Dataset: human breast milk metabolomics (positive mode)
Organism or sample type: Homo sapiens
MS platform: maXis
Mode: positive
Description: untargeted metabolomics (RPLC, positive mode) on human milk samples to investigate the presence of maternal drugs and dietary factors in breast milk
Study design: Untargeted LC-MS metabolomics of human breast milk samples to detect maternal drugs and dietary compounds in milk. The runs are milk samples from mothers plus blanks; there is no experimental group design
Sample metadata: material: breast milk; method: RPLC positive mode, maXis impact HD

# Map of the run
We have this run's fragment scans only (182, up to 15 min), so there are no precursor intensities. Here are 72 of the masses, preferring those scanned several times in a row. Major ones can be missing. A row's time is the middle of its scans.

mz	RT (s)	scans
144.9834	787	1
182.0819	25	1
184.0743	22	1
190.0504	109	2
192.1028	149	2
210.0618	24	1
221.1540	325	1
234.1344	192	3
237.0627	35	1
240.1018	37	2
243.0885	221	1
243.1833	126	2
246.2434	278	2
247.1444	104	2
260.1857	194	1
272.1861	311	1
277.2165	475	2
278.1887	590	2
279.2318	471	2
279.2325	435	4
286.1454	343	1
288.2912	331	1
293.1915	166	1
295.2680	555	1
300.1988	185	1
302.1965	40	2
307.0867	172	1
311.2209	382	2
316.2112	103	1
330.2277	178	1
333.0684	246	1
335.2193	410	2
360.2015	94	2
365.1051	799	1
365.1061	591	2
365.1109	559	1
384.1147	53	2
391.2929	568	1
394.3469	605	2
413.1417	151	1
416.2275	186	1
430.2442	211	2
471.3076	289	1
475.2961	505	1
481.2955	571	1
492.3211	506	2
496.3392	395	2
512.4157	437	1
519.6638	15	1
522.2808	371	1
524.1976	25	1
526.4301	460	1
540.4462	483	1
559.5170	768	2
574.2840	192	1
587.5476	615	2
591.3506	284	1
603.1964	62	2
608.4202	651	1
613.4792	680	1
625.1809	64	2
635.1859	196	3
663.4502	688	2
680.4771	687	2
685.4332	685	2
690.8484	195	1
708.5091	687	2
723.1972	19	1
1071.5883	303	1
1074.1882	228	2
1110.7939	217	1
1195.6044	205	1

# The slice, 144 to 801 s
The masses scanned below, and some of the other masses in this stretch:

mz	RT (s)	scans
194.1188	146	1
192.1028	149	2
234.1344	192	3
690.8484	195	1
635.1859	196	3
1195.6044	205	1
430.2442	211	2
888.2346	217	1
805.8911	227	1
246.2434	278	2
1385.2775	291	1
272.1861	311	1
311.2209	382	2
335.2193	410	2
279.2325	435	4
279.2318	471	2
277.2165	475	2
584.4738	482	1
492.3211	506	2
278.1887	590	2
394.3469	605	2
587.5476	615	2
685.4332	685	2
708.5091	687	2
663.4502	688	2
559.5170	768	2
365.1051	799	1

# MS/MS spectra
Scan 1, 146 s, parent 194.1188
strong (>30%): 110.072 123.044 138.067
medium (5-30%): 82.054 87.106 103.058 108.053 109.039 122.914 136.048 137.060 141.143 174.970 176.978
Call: Tentative composition C11H16NO2+.
Peaks:
  m/z 123.044 C7H7O2+
  m/z 137.060 C8H9O2+

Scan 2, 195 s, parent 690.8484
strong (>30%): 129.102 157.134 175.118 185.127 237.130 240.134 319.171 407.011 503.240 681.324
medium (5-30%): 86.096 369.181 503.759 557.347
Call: By mass alone: 86.096 C5H12N+. Commonly read as 86.096 (leucine or isoleucine immonium), though other structures fit. Formula: undetermined. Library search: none.

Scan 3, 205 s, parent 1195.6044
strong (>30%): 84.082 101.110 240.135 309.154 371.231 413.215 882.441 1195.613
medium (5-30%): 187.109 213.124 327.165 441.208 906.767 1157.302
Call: By mass alone: 84.082 C5H10N+. Commonly read as 84.082 (lysine or pipecolate immonium), though other structures fit. Formula: undetermined. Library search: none.

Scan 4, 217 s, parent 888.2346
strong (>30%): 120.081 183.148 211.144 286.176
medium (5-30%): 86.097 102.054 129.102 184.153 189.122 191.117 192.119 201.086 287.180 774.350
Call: By mass alone: 102.054 C4H8NO2+, 86.097 C5H12N+. Formula: undetermined. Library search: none.

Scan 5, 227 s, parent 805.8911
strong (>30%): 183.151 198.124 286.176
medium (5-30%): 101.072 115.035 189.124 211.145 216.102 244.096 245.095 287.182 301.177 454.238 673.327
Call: By mass alone: 101.072 C4H9N2O+. Formula: undetermined. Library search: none.

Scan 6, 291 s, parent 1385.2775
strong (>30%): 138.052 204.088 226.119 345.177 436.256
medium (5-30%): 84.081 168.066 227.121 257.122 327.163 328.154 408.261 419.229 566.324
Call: By mass alone: 84.081 C5H10N+. Commonly read as 84.081 (lysine or pipecolate immonium), though other structures fit. Formula: undetermined. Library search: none.

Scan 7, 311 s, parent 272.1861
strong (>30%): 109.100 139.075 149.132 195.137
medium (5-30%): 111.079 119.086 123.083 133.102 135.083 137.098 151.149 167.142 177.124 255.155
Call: C14H26NO4+; most likely C14H22O4 as [M+NH4]+. No structure assigned. A better scan would help confirm this.
Peaks:
  m/z 109.100 C8H13+
  m/z 111.079 C7H11O+
  m/z 119.086 C9H11+
  m/z 133.102 C10H13+
  m/z 139.075 C8H11O2+
  m/z 149.132 C11H17+
  m/z 151.149 C11H19+
  m/z 167.142 C11H19O+
  m/z 195.137 C12H19O2+

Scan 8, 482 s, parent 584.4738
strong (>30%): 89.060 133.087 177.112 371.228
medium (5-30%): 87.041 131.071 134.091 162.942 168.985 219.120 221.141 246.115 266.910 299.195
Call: Tentatively CCCCCCCCCCCCCCOCCOCCOCCOCCOCCOCCOCCOCCO or a related isomer (C30H62O9, [M+NH4]+).
Peaks:
  m/z 89.060 C4H9O2+
  m/z 131.071 C6H11O3+
  m/z 133.087 C6H13O3+
  m/z 177.112 C8H17O4+
  m/z 371.228 C16H35O9+

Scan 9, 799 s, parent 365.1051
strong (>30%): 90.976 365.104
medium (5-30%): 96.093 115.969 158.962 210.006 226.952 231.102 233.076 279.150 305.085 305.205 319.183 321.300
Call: Precursor loses C2H4O2 to 305.085. Formula: undetermined. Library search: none.

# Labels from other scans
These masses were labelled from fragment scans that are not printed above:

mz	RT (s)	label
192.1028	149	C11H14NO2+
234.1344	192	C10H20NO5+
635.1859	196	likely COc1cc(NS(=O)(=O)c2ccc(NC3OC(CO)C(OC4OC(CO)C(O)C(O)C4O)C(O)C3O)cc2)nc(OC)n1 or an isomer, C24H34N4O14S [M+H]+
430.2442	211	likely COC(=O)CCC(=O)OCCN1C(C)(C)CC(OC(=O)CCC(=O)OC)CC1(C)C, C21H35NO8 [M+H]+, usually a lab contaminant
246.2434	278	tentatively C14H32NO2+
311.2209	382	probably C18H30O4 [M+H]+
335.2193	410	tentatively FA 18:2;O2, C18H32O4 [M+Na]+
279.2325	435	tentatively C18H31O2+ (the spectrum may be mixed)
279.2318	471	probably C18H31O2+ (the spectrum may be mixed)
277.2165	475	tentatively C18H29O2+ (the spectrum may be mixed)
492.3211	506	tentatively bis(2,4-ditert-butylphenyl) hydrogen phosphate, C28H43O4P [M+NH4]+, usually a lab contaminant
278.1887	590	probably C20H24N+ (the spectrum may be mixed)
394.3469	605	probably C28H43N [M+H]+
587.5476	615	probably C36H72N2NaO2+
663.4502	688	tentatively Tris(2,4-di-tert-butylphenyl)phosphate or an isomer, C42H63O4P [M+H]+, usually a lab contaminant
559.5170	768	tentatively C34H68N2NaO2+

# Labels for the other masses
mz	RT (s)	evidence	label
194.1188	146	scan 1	tentatively C11H16NO2+
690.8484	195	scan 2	unknown
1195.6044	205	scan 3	unknown
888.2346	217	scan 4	unknown
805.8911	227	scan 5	unknown
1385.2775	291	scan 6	unknown
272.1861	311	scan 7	probably C14H22O4 [M+NH4]+
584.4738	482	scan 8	tentatively CCCCCCCCCCCCCCOCCOCCOCCOCCOCCOCCOCCOCCO or an isomer, C30H62O9 [M+NH4]+, usually a lab contaminant
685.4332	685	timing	probably [M+Na]+ of the molecule that gives 663.4502 (tentatively Tris(2,4-di-tert-butylphenyl)phosphate or an isomer), usually a lab contaminant
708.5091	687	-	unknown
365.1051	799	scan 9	unknown

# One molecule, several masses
- At 688 s, 2 masses probably come from one molecule, tentatively Tris(2,4-di-tert-butylphenyl)phosphate or an isomer (C42H63O4P), usually a lab contaminant: 663.4502 [M+H]+ and 685.4332 [M+Na]+.